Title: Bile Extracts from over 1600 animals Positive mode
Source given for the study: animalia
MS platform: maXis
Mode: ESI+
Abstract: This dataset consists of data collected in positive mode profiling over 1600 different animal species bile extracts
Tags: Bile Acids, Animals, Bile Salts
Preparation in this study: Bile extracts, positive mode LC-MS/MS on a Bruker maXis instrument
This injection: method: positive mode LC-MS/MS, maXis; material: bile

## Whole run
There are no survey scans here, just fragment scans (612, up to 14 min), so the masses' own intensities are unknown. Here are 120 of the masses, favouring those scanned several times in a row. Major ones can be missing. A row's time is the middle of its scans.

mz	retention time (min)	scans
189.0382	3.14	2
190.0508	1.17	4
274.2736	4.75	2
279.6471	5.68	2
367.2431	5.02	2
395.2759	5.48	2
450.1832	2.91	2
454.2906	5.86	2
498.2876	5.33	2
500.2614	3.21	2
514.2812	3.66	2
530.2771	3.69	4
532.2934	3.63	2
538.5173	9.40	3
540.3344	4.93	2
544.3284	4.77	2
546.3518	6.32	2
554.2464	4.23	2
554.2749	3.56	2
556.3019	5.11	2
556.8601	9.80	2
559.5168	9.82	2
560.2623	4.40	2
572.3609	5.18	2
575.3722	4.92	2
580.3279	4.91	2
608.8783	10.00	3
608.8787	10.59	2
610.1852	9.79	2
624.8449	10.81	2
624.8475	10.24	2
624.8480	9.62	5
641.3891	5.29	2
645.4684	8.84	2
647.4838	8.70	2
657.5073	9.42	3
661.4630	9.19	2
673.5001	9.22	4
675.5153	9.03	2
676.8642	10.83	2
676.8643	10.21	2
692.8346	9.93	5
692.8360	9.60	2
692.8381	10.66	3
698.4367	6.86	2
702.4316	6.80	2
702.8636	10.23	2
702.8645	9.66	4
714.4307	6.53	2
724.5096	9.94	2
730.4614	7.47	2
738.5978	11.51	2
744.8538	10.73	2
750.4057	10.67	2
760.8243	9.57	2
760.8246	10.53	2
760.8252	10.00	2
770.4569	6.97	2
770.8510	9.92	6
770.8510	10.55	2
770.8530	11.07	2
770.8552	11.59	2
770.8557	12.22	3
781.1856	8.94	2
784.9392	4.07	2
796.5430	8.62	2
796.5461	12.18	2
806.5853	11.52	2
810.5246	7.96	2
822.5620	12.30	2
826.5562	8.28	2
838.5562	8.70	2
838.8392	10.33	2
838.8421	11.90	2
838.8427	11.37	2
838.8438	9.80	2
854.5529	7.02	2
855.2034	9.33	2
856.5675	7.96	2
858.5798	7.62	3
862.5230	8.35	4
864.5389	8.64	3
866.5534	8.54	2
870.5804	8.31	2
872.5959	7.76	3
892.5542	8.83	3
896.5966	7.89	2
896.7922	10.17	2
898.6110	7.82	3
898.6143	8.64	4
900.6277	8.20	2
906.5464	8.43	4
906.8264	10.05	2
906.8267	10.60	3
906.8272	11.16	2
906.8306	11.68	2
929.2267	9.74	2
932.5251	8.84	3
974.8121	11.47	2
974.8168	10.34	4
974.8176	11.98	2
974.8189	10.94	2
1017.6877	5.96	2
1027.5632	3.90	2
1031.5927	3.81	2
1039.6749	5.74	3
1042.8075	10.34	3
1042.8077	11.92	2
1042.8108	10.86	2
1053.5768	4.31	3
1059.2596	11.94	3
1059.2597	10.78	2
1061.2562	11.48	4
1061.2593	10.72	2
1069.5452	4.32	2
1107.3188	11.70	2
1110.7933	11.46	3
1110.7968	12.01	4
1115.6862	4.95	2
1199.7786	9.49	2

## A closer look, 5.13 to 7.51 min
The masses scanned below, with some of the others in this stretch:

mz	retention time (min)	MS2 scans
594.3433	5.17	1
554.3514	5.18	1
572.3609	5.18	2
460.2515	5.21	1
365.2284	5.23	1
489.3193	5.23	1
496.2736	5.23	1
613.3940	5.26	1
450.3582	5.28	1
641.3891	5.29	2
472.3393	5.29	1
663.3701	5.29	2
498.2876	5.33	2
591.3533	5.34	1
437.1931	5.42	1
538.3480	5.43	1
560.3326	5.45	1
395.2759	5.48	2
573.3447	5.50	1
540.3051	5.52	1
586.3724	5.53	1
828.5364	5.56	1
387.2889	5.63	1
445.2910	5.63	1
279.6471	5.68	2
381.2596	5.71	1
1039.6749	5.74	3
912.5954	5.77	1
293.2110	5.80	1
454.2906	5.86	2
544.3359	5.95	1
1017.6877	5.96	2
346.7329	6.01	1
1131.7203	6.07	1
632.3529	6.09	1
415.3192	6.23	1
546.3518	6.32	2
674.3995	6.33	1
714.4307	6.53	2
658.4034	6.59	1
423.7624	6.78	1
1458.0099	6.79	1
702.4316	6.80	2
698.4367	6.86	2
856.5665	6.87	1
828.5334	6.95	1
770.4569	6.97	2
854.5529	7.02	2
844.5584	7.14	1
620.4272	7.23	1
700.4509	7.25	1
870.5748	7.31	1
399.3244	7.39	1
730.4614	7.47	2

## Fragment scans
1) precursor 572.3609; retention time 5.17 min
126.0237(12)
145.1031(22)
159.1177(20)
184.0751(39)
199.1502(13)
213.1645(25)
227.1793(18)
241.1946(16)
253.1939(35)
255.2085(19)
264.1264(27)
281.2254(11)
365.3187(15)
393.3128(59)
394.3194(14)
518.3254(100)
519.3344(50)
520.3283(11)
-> Formula only (level 4): ion C30H54NO7S+; adduct uncertain.
Peaks:
  145.1031 C8H17S+
  159.1177 C12H15+
  199.1502 C12H23S+
  213.1645 C16H21+
  227.1793 C17H23+
  241.1946 C18H25+
  253.1939 C19H25+
  255.2085 C19H27+
  264.1264 C11H22NO4S+
  281.2254 C21H29+
  365.3187 C27H41+
  393.3128 C28H41O+
  394.3194 C20H44NO6+
  519.3344 C27H51O7S+ (loss of C3H3N)

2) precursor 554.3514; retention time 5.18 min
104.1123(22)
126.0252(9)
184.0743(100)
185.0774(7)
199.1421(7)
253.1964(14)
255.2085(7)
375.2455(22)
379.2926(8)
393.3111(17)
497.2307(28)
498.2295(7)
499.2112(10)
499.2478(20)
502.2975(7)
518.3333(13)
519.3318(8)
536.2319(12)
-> Losses from the precursor: 2 H2O to 518.3333.

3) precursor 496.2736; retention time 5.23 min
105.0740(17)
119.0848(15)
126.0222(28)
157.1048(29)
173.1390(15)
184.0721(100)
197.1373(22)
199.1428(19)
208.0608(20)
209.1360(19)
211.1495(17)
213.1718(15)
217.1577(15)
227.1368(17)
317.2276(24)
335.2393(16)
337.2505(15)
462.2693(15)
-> No confident match or formula.

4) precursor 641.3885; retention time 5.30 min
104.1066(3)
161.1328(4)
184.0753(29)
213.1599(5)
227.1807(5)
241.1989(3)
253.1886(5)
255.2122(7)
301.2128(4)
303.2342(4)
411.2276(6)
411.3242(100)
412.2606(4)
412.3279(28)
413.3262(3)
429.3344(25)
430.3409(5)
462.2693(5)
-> Likely formula C34H56O11 ([M+H]+, ion C34H57O11+). Likely class: Steroids and steroid derivatives.
Peaks:
  227.1807 C17H23+
  255.2122 C19H27+
  411.3242 C28H43O2+
  429.3344 C28H45O3+

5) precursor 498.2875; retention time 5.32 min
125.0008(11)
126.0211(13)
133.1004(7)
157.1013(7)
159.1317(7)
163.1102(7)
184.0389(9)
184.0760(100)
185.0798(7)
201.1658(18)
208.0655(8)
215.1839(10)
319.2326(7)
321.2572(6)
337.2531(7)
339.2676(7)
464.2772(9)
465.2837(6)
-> Low-mass fragments fit 157.1013 C12H13+.

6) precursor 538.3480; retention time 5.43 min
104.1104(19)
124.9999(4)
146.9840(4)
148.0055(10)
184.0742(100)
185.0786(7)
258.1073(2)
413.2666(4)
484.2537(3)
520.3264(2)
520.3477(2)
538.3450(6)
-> Likely formula C26H52NO8P ([M+H]+, ion C26H53NO8P+). Likely class: Glycerophospholipids.
Peaks:
  413.2666 C19H42O7P+
  538.3450 C26H53NO8P+ (precursor)

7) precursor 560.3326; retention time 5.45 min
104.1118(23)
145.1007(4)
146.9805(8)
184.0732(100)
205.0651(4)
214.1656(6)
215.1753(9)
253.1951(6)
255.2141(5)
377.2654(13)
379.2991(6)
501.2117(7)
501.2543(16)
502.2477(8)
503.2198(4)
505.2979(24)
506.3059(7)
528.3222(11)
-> Appears at about the same time as scan 6, and the two masses fit one molecule, C26H52NO8P, as [M+H]+ there and [M+Na]+ here. The ion is then C26H52NNaO8P+.
Peaks:
  145.1007 C11H13+
  146.9805 C2H5NaO4P+
  205.0651 C15H9O+
  253.1951 C19H25+
  501.2543 C23H43NaO8P+ (loss of C3H9N)

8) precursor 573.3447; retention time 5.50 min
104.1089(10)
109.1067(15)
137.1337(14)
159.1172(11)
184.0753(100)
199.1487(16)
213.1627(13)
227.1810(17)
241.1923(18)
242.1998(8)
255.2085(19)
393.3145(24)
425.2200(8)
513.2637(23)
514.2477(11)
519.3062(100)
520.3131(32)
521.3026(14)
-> Low-mass fragments fit 159.1172 C12H15+, 137.1337 C10H17+.

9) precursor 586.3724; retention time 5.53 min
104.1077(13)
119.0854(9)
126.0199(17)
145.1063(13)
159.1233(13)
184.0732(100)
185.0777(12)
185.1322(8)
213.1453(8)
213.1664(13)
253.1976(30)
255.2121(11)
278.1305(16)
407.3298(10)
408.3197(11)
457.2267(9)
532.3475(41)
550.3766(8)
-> Low-mass fragments fit 119.0854 C9H11+, 104.1077 C5H14NO+.

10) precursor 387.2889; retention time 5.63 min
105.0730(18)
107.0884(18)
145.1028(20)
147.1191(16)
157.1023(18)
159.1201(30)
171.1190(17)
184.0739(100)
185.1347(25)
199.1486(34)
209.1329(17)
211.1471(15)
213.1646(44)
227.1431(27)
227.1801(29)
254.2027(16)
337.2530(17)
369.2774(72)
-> Losses from the precursor: H2O to 369.2774.

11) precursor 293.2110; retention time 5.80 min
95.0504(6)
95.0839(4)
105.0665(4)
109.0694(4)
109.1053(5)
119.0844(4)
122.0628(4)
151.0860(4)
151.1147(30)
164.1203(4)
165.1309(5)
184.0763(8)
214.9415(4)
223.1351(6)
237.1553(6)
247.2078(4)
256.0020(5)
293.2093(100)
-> Best ion formula, uncertain: C18H29O3+.

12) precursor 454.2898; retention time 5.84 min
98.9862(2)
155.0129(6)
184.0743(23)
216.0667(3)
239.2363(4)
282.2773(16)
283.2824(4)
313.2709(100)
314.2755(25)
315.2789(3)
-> Ion formula C21H45NO7P+; adduct and structure open. Likely class: Glycerophospholipids.
Peaks:
  282.2773 C18H36NO+
  313.2709 C19H37O3+

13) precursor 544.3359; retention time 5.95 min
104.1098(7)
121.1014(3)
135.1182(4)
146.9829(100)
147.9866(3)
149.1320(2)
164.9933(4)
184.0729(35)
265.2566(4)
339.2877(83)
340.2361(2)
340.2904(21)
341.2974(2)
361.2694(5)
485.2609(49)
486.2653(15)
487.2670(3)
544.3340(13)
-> Likely formula C26H52NO7P ([M+Na]+, ion C26H52NNaO7P+).
Peaks:
  361.2694 C21H38NaO3+
  485.2609 C23H43NaO7P+ (loss of C3H9N)
  544.3340 C26H52NNaO7P+ (precursor)

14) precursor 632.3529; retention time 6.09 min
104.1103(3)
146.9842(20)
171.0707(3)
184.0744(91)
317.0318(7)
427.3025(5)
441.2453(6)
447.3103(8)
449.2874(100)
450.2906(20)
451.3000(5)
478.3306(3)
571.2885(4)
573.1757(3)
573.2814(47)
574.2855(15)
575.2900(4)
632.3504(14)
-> Level 3: C29H56NO10P | [M+Na]+ | PC 21:1;O2 or isomer.
Peaks:
  146.9842 C4H4O4P+
  573.2814 C26H47NaO10P+ (loss of C3H9N)
  632.3504 C29H56NNaO10P+ (precursor)

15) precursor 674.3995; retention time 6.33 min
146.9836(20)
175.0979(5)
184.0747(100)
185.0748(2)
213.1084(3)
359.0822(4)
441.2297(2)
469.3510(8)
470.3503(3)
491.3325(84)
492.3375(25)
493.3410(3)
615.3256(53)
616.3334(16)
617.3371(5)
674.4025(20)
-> Ion formula C32H62NNaO10P+; adduct and structure open. Likely class: Glycerophospholipids.
Peaks:
  146.9836 C4H4O4P+
  175.0979 C8H15O4+
  615.3256 C29H53NaO10P+ (loss of C3H9N)
  674.4025 C32H62NNaO10P+ (precursor)

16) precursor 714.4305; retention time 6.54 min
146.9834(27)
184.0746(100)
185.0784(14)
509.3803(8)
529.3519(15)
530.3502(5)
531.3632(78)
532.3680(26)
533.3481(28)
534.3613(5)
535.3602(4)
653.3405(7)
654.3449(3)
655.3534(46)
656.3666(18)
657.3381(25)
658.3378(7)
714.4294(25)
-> Ion formula C35H66NNaO10P+; adduct and structure open.
Peaks:
  146.9834 C4H4O4P+
  655.3534 C32H57NaO10P+ (loss of C3H9N)
  714.4294 C35H66NNaO10P+ (precursor)

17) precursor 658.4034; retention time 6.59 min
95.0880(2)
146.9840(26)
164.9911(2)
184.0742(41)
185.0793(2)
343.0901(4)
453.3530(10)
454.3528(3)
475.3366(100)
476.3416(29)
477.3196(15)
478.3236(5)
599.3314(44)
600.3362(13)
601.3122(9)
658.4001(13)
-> A weak lead: PC 24:1;O, C32H62NO9P, [M+Na]+.
Peaks:
  146.9840 C4H4O4P+
  477.3196 C26H46NaO6+
  599.3314 C29H53NaO9P+ (loss of C3H9N)
  658.4001 C32H62NNaO9P+ (precursor)

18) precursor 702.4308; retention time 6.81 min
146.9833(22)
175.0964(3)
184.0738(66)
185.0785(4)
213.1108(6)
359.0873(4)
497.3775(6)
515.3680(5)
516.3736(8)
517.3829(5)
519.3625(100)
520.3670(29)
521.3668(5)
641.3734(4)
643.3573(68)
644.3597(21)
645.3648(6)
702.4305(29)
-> Likely formula C34H66NO10P ([M+Na]+, ion C34H66NNaO10P+). Likely class: Glycerophospholipids.
Peaks:
  146.9833 C4H4O4P+
  643.3573 C31H57NaO10P+ (loss of C3H9N)
  702.4305 C34H66NNaO10P+ (precursor)

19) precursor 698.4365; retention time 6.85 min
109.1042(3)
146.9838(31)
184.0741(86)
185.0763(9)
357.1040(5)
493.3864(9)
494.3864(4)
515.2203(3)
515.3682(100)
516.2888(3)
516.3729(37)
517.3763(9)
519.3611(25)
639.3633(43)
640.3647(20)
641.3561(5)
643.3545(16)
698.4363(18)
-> Best ion formula, uncertain: C35H66NNaO9P+.
Peaks:
  146.9838 C4H4O4P+
  639.3633 C32H57NaO9P+ (loss of C3H9N)
  698.4363 C35H66NNaO9P+ (precursor)

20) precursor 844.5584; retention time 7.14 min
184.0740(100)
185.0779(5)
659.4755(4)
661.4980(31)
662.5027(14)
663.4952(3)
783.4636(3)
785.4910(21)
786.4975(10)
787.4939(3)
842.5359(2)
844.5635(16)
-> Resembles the [M+Na]+ spectrum of PC 36:1 (m/z 810.5983); the precursor differs by +Cl -H. That gives C44H85ClNO8P ([M+Na]+). Treat the relationship as a lead only.
Peaks:
  785.4910 C41H76ClNaO8P+ (loss of C3H9N)
  844.5635 C44H85ClNNaO8P+ (precursor)

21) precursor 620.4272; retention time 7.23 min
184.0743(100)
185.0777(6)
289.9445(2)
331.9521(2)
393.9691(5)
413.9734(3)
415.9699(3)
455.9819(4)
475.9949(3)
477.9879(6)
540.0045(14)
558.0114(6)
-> Level 3: PC 24:1 | C32H62NO8P | [M+H]+.

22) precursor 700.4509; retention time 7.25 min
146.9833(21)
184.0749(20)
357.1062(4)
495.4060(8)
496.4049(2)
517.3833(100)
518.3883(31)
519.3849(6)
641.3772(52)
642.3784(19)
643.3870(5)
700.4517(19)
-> Likely formula C35H68NO9P ([M+Na]+, ion C35H68NNaO9P+). Likely class: Glycerophospholipids.
Peaks:
  146.9833 C4H4O4P+
  641.3772 C32H59NaO9P+ (loss of C3H9N)
  700.4517 C35H68NNaO9P+ (precursor)

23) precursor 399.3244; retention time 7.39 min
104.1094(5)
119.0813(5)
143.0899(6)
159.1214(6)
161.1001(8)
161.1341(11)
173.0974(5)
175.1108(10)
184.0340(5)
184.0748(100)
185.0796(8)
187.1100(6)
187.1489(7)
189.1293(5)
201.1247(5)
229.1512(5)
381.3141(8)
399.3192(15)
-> Candidate ion formulas, none certain: C22H43N2O4+ 0.19.

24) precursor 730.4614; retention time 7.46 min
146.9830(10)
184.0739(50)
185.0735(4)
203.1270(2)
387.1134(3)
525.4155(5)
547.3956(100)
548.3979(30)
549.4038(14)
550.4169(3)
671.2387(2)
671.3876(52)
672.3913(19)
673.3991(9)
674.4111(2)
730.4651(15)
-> A weak lead: PC 28:1;O2, C36H70NO10P, [M+Na]+.
Peaks:
  671.3876 C33H61NaO10P+ (loss of C3H9N)
  673.3991 C33H63NaO10P+ (loss of C3H7N)
  730.4651 C36H70NNaO10P+ (precursor)

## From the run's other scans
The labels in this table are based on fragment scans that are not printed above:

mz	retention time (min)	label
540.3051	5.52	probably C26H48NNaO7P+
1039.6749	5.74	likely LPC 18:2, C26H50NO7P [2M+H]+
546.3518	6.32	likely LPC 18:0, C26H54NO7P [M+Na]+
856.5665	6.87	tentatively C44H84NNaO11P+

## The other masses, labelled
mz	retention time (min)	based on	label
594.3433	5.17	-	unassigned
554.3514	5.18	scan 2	unassigned
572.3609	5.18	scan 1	C30H54NO7S+
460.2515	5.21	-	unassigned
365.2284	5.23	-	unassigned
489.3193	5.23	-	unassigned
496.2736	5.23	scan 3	unassigned
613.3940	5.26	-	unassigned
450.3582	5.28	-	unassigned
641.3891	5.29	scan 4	probably C34H56O11 [M+H]+
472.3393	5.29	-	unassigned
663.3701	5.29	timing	probably [M+Na]+ of the molecule that gives 641.3891 (C34H56O11)
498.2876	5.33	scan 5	unassigned
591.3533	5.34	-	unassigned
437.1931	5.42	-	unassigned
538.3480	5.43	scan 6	probably C26H52NO8P [M+H]+
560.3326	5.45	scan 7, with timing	probably [M+Na]+ of the molecule that gives 538.3480 (C26H52NO8P)
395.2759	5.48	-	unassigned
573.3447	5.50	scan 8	unassigned
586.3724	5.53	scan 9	unassigned
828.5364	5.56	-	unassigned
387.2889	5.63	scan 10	unassigned
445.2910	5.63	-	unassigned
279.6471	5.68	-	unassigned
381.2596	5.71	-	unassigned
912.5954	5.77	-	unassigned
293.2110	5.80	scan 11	tentatively C18H29O3+
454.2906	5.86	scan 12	C21H45NO7P+
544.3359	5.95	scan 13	probably C26H52NO7P [M+Na]+
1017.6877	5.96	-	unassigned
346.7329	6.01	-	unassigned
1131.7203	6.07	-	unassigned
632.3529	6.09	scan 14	tentatively PC 21:1;O2 or an isomer, C29H56NO10P [M+Na]+
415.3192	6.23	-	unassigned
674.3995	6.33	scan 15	C32H62NNaO10P+
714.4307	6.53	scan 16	C35H66NNaO10P+
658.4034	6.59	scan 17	tentatively PC 24:1;O, C32H62NO9P [M+Na]+
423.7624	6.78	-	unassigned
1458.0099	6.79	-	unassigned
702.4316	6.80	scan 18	probably C34H66NO10P [M+Na]+
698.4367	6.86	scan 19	tentatively C35H66NNaO9P+
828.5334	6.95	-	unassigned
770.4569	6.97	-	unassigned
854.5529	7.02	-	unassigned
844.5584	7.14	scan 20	probably C44H85ClNO8P [M+Na]+
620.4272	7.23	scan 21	PC 24:1, C32H62NO8P [M+H]+
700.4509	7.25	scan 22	probably C35H68NO9P [M+Na]+
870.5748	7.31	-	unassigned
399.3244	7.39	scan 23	unassigned
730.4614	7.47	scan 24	tentatively PC 28:1;O2, C36H70NO10P [M+Na]+

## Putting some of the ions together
- At 5.29 min, 2 masses probably come from one molecule, C34H56O11: 641.3891 [M+H]+ and 663.3701 [M+Na]+.
- At 5.43 min, 2 masses probably come from one molecule, C26H52NO8P: 538.3480 [M+H]+ and 560.3326 [M+Na]+.